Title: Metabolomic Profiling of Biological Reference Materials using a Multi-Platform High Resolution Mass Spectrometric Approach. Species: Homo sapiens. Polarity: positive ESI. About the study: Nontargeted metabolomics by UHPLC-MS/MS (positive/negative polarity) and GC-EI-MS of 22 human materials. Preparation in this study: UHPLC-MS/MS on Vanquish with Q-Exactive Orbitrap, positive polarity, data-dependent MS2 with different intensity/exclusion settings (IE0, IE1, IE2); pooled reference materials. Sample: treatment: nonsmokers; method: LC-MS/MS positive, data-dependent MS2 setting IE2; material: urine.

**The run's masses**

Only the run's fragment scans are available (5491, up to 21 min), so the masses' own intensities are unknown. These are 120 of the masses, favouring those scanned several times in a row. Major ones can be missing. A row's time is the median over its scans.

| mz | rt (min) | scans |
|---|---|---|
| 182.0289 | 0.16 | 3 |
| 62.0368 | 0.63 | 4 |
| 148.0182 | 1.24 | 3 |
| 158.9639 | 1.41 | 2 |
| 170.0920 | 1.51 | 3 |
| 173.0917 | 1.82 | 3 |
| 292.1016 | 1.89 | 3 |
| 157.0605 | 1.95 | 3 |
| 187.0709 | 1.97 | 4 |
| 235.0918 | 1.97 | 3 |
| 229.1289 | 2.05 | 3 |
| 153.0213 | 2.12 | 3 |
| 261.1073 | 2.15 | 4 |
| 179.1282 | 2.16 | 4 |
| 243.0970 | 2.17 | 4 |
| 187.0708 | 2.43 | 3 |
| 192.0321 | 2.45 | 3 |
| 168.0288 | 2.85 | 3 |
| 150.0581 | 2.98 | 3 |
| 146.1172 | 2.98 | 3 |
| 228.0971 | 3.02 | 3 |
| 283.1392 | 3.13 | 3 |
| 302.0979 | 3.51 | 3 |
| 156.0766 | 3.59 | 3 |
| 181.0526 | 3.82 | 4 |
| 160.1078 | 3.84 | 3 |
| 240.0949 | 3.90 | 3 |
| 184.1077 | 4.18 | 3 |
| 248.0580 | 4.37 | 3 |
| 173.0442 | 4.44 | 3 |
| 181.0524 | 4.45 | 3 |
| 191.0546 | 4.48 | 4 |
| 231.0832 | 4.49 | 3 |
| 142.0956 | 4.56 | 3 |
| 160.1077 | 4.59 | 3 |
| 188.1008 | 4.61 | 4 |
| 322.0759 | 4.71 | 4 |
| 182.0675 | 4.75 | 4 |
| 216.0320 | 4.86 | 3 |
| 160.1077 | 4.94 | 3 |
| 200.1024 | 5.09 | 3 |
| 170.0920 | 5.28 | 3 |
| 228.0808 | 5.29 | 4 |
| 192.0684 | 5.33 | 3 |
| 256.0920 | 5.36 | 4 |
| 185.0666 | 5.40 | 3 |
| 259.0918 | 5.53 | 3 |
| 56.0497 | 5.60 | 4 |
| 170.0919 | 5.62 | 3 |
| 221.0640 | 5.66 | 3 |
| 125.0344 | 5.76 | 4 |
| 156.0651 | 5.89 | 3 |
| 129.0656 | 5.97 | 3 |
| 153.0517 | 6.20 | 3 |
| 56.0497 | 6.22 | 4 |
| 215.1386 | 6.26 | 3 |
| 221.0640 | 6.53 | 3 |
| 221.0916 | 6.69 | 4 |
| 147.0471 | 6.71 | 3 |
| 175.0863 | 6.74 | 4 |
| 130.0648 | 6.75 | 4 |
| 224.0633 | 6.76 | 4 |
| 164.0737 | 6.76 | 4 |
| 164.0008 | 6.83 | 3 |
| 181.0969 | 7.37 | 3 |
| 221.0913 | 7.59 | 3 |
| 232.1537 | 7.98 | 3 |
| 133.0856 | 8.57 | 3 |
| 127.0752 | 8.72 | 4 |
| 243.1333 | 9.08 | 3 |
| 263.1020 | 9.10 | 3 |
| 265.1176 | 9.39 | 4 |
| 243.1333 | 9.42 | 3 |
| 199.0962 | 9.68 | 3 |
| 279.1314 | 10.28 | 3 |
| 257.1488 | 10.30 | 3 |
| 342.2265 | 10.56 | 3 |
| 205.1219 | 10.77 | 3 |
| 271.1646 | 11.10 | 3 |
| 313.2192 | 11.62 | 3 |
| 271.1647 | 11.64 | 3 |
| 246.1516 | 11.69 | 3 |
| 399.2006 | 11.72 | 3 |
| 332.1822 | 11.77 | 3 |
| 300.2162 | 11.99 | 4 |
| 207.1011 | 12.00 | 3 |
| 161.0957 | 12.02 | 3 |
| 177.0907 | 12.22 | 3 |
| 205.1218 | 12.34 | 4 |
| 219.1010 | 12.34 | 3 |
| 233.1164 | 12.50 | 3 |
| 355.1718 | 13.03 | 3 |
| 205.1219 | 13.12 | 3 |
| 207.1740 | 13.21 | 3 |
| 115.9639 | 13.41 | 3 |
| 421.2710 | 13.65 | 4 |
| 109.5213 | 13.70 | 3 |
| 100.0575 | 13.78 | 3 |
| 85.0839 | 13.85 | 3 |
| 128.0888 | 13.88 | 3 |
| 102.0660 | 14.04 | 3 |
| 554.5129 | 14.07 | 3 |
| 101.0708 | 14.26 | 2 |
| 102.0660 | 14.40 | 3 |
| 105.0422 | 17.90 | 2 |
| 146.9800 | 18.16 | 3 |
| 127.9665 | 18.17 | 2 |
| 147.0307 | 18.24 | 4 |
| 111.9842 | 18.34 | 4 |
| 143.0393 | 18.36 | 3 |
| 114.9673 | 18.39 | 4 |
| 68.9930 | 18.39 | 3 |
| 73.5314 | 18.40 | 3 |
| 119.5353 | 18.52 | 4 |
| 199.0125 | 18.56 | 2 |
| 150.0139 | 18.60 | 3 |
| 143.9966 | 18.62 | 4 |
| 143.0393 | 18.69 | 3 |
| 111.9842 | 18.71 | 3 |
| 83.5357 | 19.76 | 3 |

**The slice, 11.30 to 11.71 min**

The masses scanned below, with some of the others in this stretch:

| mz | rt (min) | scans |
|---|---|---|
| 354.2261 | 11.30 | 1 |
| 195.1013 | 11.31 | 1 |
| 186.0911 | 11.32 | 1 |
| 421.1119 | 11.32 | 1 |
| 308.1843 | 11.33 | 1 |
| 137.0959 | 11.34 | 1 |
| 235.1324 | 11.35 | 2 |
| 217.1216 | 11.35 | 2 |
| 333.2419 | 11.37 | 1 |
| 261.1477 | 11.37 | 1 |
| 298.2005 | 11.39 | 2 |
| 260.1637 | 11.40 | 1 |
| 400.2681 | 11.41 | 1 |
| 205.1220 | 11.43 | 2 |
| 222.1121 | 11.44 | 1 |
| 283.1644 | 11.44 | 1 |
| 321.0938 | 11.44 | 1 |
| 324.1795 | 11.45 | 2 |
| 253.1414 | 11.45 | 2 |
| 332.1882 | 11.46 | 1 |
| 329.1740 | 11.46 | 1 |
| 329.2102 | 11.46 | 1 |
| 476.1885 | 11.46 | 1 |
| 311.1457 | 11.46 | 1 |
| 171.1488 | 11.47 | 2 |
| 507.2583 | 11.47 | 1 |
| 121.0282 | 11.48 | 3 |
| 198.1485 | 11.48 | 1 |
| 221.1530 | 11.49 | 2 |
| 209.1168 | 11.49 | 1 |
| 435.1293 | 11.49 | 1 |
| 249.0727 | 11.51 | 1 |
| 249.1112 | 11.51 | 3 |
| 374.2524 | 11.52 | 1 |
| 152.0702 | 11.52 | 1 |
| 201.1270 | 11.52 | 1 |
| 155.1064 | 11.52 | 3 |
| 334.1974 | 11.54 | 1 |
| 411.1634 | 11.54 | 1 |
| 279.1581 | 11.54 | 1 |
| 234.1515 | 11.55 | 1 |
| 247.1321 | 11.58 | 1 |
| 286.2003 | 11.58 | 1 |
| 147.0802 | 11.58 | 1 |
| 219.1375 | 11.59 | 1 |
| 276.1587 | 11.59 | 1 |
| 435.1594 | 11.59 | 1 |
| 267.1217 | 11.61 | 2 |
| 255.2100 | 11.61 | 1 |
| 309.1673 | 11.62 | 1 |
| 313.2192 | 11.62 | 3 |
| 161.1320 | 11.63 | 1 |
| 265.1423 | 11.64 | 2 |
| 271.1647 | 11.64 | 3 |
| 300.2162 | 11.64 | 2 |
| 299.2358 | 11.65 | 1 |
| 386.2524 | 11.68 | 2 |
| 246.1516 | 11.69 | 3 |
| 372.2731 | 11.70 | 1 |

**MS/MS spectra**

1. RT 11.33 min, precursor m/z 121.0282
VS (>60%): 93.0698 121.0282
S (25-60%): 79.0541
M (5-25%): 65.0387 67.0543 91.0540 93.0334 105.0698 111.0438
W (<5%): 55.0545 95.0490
Ion formula C7H5O2+; adduct and structure open.

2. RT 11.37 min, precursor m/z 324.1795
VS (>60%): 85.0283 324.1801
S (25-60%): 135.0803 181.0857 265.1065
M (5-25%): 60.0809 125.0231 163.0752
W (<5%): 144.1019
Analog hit: Phenylpropionyl-carnitine | C[N+](C)(C)CC(CC(=O)O)OC(=O)CCc1ccccc1 | [M]+ | delta +30.0106 | +CH2O. Ion formula C17H26NO5+.
Fragment ions: 60.0809 = C3H10N+ | 85.0283 = C4H5O2+ | 135.0803 = C9H11O+ | 144.1019 = C7H14NO2+ | 163.0752 = C10H11O2+ | 265.1065 = C14H17O5+ loss of C3H9N | 324.1801 = C17H26NO5+ precursor

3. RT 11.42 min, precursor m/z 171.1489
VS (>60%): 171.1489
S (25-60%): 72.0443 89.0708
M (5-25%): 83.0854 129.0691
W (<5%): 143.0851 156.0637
Likely formula C9H18N2O ([M+H]+, ion C9H19N2O+).
Fragment ions: 72.0443 = C3H6NO+ loss of C6H13N | 83.0854 = C6H11+ loss of C3H8N2O | 89.0708 = C3H9N2O+ loss of C6H10 | 171.1489 = C9H19N2O+ precursor
Possible structures for C9H18N2O [M+H]+ (probability): 3-Cyclohexyl-1,1-dimethylurea, CN(C)C(=O)NC1CCCCC1 (0.37) | none of these (0.63)

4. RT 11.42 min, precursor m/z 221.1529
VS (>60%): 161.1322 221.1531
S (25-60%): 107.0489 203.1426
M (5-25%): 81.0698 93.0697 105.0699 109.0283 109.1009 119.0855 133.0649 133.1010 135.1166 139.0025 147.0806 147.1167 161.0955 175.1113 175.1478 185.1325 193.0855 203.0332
Ion formula C14H21O2+; adduct and structure open.
Fragment ions: 81.0698 = C6H9+ | 93.0697 = C7H9+ | 105.0699 = C8H9+ | 107.0489 = C7H7O+ | 109.0283 = C6H5O2+ | 109.1009 = C8H13+ | 119.0855 = C9H11+ | 133.0649 = C9H9O+ loss of C5H12O | 133.1010 = C10H13+ loss of C4H8O2 | 135.1166 = C10H15+ loss of C4H6O2 | 147.0806 = C10H11O+ loss of C4H10O | 147.1167 = C11H15+ loss of C3H6O2 | 161.0955 = C11H13O+ loss of C3H8O | 161.1322 = C12H17+ loss of C2H4O2 | 175.1113 = C12H15O+ loss of C2H6O | 175.1478 = C13H19+ loss of CH2O2 | 185.1325 = C14H17+ loss of 2 H2O | 203.1426 = C14H19O+ loss of H2O | 221.1531 = C14H21O2+ precursor

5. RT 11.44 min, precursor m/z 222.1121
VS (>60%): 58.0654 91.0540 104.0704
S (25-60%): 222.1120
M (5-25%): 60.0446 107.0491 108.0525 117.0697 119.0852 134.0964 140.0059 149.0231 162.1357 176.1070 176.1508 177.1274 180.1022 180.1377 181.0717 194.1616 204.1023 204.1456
Likely formula C12H15NO3 ([M+H]+, ion C12H16NO3+). Likely class: Carboxylic acids and derivatives.
Fragment ions: 58.0654 = C3H8N+ | 60.0446 = C2H6NO+ | 91.0540 = C7H7+ | 104.0704 = C4H10NO2+ | 107.0491 = C7H7O+ | 117.0697 = C9H9+ | 119.0852 = C9H11+ | 134.0964 = C9H12N+ loss of C3H4O3 | 149.0231 = C8H5O3+ loss of C4H11N | 176.1070 = C11H14NO+ loss of CH2O2 | 180.1022 = C10H14NO2+ loss of C2H2O | 204.1023 = C12H14NO2+ loss of H2O | 222.1120 = C12H16NO3+ precursor

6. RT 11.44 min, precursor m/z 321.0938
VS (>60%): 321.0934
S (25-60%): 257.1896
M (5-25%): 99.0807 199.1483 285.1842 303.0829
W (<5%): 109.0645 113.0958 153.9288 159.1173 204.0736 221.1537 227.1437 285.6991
Mass differences fit H2O to 303.0829. Small ions: 113.0958 C7H13O+, 109.0645 C7H9O+, 99.0807 C6H11O+.

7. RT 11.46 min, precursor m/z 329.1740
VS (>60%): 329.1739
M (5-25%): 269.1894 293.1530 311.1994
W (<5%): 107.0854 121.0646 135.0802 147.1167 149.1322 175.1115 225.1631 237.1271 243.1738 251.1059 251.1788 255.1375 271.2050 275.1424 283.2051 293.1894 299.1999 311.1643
Ion formula C20H25O4+; adduct and structure open.
Fragment ions: 107.0854 = C8H11+ | 121.0646 = C8H9O+ | 135.0802 = C9H11O+ | 147.1167 = C11H15+ | 149.1322 = C11H17+ | 175.1115 = C12H15O+ | 225.1631 = C17H21+ | 237.1271 = C17H17O+ loss of C3H8O3 | 243.1738 = C17H23O+ loss of C3H2O3 | 251.1059 = C17H15O2+ | 251.1788 = C19H23+ loss of CH2O4 | 255.1375 = C17H19O2+ loss of C3H6O2 | 275.1424 = C20H19O+ loss of 3 H2O | 293.1530 = C20H21O2+ loss of 2 H2O | 311.1643 = C20H23O3+ loss of H2O | 329.1739 = C20H25O4+ precursor

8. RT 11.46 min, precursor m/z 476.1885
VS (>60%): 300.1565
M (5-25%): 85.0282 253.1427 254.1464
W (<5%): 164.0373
Mass differences fit C6H8O6 to 300.1565. Small ions: 85.0282 C4H5O2+.

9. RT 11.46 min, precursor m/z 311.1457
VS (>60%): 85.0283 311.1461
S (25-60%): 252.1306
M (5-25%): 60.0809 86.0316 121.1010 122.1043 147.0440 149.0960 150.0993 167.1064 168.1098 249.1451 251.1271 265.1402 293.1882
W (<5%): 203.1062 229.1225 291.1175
Likely formula C14H24O6 ([M+Na]+, ion C14H24NaO6+). This scan alone may not settle the call.
Fragment ions: 85.0283 = C4H5O2+ | 121.1010 = C9H13+ | 147.0440 = C9H7O2+ | 149.0960 = C10H13O+ | 167.1064 = C10H15O2+ | 203.1062 = C13H15O2+ | 249.1451 = C13H22NaO3+ loss of CH2O3 | 251.1271 = C14H19O4+ | 265.1402 = C13H22NaO4+ loss of CH2O2 | 311.1461 = C14H24NaO6+ precursor

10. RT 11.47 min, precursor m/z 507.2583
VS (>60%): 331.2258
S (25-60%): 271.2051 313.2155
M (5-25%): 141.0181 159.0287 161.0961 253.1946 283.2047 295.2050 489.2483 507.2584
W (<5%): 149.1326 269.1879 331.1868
Ion formula C27H39O9+; adduct and structure open. Likely class: Steroids and steroid derivatives.
Fragment ions: 141.0181 = C6H5O4+ | 149.1326 = C11H17+ | 159.0287 = C6H7O5+ | 161.0961 = C11H13O+ | 253.1946 = C19H25+ | 271.2051 = C19H27O+ | 283.2047 = C20H27O+ | 295.2050 = C21H27O+ | 313.2155 = C21H29O2+ | 331.2258 = C21H31O3+ | 489.2483 = C27H37O8+ loss of H2O | 507.2584 = C27H39O9+ precursor

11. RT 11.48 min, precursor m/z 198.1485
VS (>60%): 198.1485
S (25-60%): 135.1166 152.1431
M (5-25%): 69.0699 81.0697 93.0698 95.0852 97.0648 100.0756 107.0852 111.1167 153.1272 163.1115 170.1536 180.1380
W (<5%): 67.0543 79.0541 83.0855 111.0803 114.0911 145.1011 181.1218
Ion formula C11H20NO2+; adduct and structure open.
Fragment ions: 67.0543 = C5H7+ | 69.0699 = C5H9+ | 79.0541 = C6H7+ | 81.0697 = C6H9+ | 83.0855 = C6H11+ | 93.0698 = C7H9+ | 95.0852 = C7H11+ | 97.0648 = C6H9O+ | 100.0756 = C5H10NO+ loss of C6H10O | 107.0852 = C8H11+ loss of C3H9NO2 | 111.0803 = C7H11O+ loss of C4H9NO | 111.1167 = C8H15+ loss of C3H5NO2 | 114.0911 = C6H12NO+ loss of C5H8O | 135.1166 = C10H15+ loss of CH5NO2 | 145.1011 = C11H13+ loss of 2 H2O + NH3 | 152.1431 = C10H18N+ loss of CH2O2 | 153.1272 = C10H17O+ loss of CH3NO | 163.1115 = C11H15O+ loss of H2O + NH3 | 170.1536 = C10H20NO+ loss of CO | 180.1380 = C11H18NO+ loss of H2O | 181.1218 = C11H17O2+ loss of NH3 | 198.1485 = C11H20NO2+ precursor

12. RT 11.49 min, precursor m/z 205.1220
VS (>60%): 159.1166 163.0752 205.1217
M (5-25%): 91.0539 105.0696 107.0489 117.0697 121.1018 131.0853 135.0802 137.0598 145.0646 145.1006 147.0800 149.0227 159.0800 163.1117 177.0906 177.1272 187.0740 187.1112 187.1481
Ion formula C13H17O2+; adduct and structure open.
Fragment ions: 91.0539 = C7H7+ | 105.0696 = C8H9+ | 107.0489 = C7H7O+ loss of C6H10O | 117.0697 = C9H9+ loss of C4H8O2 | 121.1018 = C9H13+ loss of C4H4O2 | 131.0853 = C10H11+ loss of C3H6O2 | 135.0802 = C9H11O+ loss of C4H6O | 137.0598 = C8H9O2+ loss of C5H8 | 145.0646 = C10H9O+ loss of C3H8O | 145.1006 = C11H13+ loss of C2H4O2 | 147.0800 = C10H11O+ loss of C3H6O | 159.0800 = C11H11O+ loss of C2H6O | 159.1166 = C12H15+ loss of CH2O2 | 163.0752 = C10H11O2+ loss of C3H6 | 163.1117 = C11H15O+ loss of C2H2O | 177.0906 = C11H13O2+ loss of C2H4 | 177.1272 = C12H17O+ loss of CO | 187.1112 = C13H15O+ loss of H2O | 205.1217 = C13H17O2+ precursor

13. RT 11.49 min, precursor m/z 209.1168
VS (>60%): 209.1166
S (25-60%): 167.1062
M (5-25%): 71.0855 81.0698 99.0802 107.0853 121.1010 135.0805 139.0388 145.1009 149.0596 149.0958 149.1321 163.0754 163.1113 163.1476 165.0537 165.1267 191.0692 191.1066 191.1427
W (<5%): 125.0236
Ion formula C12H17O3+; adduct and structure open.
Fragment ions: 71.0855 = C5H11+ | 81.0698 = C6H9+ | 99.0802 = C6H11O+ | 107.0853 = C8H11+ | 121.1010 = C9H13+ loss of C3H4O3 | 125.0236 = C6H5O3+ loss of C6H12 | 135.0805 = C9H11O+ loss of C3H6O2 | 139.0388 = C7H7O3+ loss of C5H10 | 145.1009 = C11H13+ loss of CH2O2 + H2O | 149.0596 = C9H9O2+ loss of C3H8O | 149.0958 = C10H13O+ loss of C2H4O2 | 163.0754 = C10H11O2+ loss of C2H6O | 163.1113 = C11H15O+ loss of CH2O2 | 165.0537 = C9H9O3+ loss of C3H8 | 165.1267 = C11H17O+ loss of CO2 | 167.1062 = C10H15O2+ loss of C2H2O | 191.1066 = C12H15O2+ loss of H2O | 209.1166 = C12H17O3+ precursor

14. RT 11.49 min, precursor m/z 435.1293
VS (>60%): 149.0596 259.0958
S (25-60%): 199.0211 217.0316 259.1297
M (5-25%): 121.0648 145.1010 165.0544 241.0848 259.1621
Small ions: 145.1010 C11H13+, 121.0648 C8H9O+.

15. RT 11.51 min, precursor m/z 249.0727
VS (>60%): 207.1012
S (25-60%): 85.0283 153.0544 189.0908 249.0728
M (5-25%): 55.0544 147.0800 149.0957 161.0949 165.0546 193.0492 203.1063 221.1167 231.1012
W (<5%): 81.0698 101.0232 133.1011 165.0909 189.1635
Ion formula probably C11H14NaO5+. This spectrum alone may not be enough to confirm it.

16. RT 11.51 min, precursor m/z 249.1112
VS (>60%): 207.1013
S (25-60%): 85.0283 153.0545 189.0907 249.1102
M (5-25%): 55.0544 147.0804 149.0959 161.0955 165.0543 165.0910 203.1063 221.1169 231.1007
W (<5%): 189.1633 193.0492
Ion formula C14H17O4+; adduct and structure open.
Fragment ions: 55.0544 = C4H7+ | 85.0283 = C4H5O2+ | 147.0804 = C10H11O+ | 149.0959 = C10H13O+ | 153.0545 = C8H9O3+ loss of C6H8O | 161.0955 = C11H13O+ loss of C3H4O3 | 165.0543 = C9H9O3+ loss of C5H8O | 165.0910 = C10H13O2+ loss of C4H4O2 | 189.0907 = C12H13O2+ loss of C2H4O2 | 193.0492 = C10H9O4+ loss of C4H8 | 203.1063 = C13H15O2+ loss of CH2O2 | 207.1013 = C12H15O3+ loss of C2H2O | 221.1169 = C13H17O3+ loss of CO | 231.1007 = C14H15O3+ loss of H2O | 249.1102 = C14H17O4+ precursor

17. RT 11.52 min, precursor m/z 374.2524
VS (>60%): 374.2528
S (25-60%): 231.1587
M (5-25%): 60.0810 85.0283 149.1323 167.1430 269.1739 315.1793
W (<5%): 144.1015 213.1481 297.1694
Fragments are those of a acylcarnitine. Mass fits CAR 12:1;O2, C19H35NO6, as [M+H]+.
Fragment ions: 60.0810 = C3H10N+ | 85.0283 = C4H5O2+ | 144.1015 = C7H14NO2+ | 149.1323 = C11H17+ | 167.1430 = C11H19O+ | 213.1481 = C12H21O3+ | 231.1587 = C12H23O4+ | 269.1739 = C15H25O4+ | 297.1694 = C16H25O5+ | 315.1793 = C16H27O6+ loss of C3H9N | 374.2528 = C19H36NO6+ precursor

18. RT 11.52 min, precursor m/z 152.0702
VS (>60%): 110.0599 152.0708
Ion formula C8H10NO2+; adduct and structure open.
Fragment ions: 110.0599 = C6H8NO+ loss of C2H2O | 152.0708 = C8H10NO2+ precursor

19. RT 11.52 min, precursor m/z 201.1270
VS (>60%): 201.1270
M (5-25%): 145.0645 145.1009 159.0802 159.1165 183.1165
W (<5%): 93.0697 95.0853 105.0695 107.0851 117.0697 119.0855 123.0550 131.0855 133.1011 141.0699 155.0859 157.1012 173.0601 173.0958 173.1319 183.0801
Ion formula C14H17O+; adduct and structure open.
Fragment ions: 93.0697 = C7H9+ | 95.0853 = C7H11+ | 105.0695 = C8H9+ loss of C6H8O | 107.0851 = C8H11+ loss of C6H6O | 117.0697 = C9H9+ loss of C5H8O | 119.0855 = C9H11+ loss of C5H6O | 131.0855 = C10H11+ loss of C4H6O | 133.1011 = C10H13+ loss of C4H4O | 141.0699 = C11H9+ loss of C3H8O | 145.0645 = C10H9O+ loss of C4H8 | 145.1009 = C11H13+ loss of C3H4O | 155.0859 = C12H11+ loss of C2H6O | 157.1012 = C12H13+ loss of C2H4O | 159.0802 = C11H11O+ loss of C3H6 | 159.1165 = C12H15+ loss of C2H2O | 173.0958 = C12H13O+ loss of C2H4 | 173.1319 = C13H17+ loss of CO | 183.1165 = C14H15+ loss of H2O | 201.1270 = C14H17O+ precursor

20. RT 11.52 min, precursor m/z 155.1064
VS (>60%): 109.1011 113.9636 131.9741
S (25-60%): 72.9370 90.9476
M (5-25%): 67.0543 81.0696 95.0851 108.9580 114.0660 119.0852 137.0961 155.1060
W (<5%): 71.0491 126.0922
Likely formula C9H14O2 ([M+H]+, ion C9H15O2+). Much of the strong signal is not assigned to this ion.

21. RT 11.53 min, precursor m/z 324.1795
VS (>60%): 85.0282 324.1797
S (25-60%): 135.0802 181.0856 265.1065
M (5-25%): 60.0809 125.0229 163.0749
Ion formula C17H26NO5+; adduct and structure open. Likely class: Fatty Acyls.
Fragment ions: 60.0809 = C3H10N+ | 85.0282 = C4H5O2+ | 125.0229 = C6H5O3+ | 135.0802 = C9H11O+ | 163.0749 = C10H11O2+ | 181.0856 = C10H13O3+ | 265.1065 = C14H17O5+ loss of C3H9N | 324.1797 = C17H26NO5+ precursor

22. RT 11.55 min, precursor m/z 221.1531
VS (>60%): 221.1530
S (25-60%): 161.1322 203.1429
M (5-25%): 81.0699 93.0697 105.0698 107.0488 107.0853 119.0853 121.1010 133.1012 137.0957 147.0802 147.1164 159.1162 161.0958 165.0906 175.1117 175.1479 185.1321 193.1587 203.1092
Likely formula C14H20O2 ([M+H]+, ion C14H21O2+).
Fragment ions: 81.0699 = C6H9+ | 93.0697 = C7H9+ | 105.0698 = C8H9+ | 107.0488 = C7H7O+ | 107.0853 = C8H11+ | 119.0853 = C9H11+ | 121.1010 = C9H13+ | 133.1012 = C10H13+ loss of C4H8O2 | 137.0957 = C9H13O+ loss of C5H8O | 147.0802 = C10H11O+ loss of C4H10O | 147.1164 = C11H15+ loss of C3H6O2 | 159.1162 = C12H15+ loss of C2H6O2 | 161.0958 = C11H13O+ loss of C3H8O | 161.1322 = C12H17+ loss of C2H4O2 | 165.0906 = C10H13O2+ loss of C4H8 | 175.1117 = C12H15O+ loss of C2H6O | 175.1479 = C13H19+ loss of CH2O2 | 185.1321 = C14H17+ loss of 2 H2O | 193.1587 = C13H21O+ loss of CO | 203.1429 = C14H19O+ loss of H2O | 221.1530 = C14H21O2+ precursor

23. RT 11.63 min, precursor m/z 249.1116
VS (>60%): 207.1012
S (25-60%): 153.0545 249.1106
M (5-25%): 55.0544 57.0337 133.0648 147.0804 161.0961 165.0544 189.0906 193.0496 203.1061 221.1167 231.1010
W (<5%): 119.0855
Ion formula C14H17O4+; adduct and structure open.
Fragment ions: 55.0544 = C4H7+ | 57.0337 = C3H5O+ | 119.0855 = C9H11+ | 133.0648 = C9H9O+ | 147.0804 = C10H11O+ | 153.0545 = C8H9O3+ loss of C6H8O | 161.0961 = C11H13O+ loss of C3H4O3 | 165.0544 = C9H9O3+ loss of C5H8O | 189.0906 = C12H13O2+ loss of C2H4O2 | 193.0496 = C10H9O4+ loss of C4H8 | 203.1061 = C13H15O2+ loss of CH2O2 | 207.1012 = C12H15O3+ loss of C2H2O | 221.1167 = C13H17O3+ loss of CO | 231.1010 = C14H15O3+ loss of H2O | 249.1106 = C14H17O4+ precursor

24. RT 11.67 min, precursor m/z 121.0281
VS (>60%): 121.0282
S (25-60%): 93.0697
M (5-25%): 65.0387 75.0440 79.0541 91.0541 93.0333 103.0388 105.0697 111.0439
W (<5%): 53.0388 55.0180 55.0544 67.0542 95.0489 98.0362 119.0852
Ion formula C7H5O2+; adduct and structure open.

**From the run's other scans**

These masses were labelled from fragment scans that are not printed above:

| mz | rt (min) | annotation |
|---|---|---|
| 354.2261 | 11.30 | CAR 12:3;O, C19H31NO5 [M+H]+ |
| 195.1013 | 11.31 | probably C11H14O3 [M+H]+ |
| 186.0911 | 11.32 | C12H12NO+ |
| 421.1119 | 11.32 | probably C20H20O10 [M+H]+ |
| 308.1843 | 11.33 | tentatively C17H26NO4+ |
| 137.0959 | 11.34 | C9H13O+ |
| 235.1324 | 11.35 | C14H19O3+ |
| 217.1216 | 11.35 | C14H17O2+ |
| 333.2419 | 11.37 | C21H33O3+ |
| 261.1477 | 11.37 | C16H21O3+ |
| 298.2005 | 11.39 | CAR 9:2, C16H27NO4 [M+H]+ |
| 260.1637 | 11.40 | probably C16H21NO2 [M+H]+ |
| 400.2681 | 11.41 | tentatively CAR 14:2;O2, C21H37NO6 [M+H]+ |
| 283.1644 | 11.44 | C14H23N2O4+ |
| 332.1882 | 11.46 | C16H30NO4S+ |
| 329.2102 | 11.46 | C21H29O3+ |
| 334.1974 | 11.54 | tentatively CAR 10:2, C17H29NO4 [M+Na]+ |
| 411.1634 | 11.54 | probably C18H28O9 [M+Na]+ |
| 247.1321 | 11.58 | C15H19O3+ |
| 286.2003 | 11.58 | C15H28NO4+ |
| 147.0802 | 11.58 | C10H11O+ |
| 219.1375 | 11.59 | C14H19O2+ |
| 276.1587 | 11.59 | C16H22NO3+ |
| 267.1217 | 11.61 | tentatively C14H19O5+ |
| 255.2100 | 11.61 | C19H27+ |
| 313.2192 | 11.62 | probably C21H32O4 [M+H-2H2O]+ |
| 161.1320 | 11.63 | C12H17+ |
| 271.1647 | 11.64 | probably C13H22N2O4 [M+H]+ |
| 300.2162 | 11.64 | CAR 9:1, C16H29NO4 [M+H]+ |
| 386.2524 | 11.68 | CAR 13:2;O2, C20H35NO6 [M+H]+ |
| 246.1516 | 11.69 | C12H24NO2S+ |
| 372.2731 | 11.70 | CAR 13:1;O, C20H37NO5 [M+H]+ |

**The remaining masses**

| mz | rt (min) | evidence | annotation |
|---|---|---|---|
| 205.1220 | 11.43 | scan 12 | C13H17O2+ |
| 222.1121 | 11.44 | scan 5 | probably C12H15NO3 [M+H]+ |
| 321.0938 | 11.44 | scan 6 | not assigned |
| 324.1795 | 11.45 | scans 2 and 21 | C17H26NO5+ |
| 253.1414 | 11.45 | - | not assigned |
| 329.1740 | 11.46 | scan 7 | C20H25O4+ |
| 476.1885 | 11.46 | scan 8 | not assigned |
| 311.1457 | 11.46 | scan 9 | probably C14H24O6 [M+Na]+ |
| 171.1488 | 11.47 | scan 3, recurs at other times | probably C9H18N2O [M+H]+ (perhaps background, or a peak's tail) |
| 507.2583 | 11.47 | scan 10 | C27H39O9+ |
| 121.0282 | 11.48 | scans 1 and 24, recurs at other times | probably C7H5O2+ (perhaps background, or a peak's tail) |
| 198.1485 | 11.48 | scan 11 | C11H20NO2+ |
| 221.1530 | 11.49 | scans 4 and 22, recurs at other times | probably C14H20O2 [M+H]+ (perhaps background, or a peak's tail) |
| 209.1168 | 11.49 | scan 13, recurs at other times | C12H17O3+ (perhaps background, or a peak's tail) |
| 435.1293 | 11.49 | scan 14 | not assigned |
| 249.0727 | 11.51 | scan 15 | tentatively C11H14NaO5+ |
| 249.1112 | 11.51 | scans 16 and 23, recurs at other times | C14H17O4+ (perhaps background, or a peak's tail) |
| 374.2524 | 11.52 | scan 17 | CAR 12:1;O2, C19H35NO6 [M+H]+ |
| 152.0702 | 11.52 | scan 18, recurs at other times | C8H10NO2+ (perhaps background, or a peak's tail) |
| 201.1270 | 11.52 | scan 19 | C14H17O+ |
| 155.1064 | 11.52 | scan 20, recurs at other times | probably C9H14O2 [M+H]+ (the spectrum may be mixed) (perhaps background, or a peak's tail) |
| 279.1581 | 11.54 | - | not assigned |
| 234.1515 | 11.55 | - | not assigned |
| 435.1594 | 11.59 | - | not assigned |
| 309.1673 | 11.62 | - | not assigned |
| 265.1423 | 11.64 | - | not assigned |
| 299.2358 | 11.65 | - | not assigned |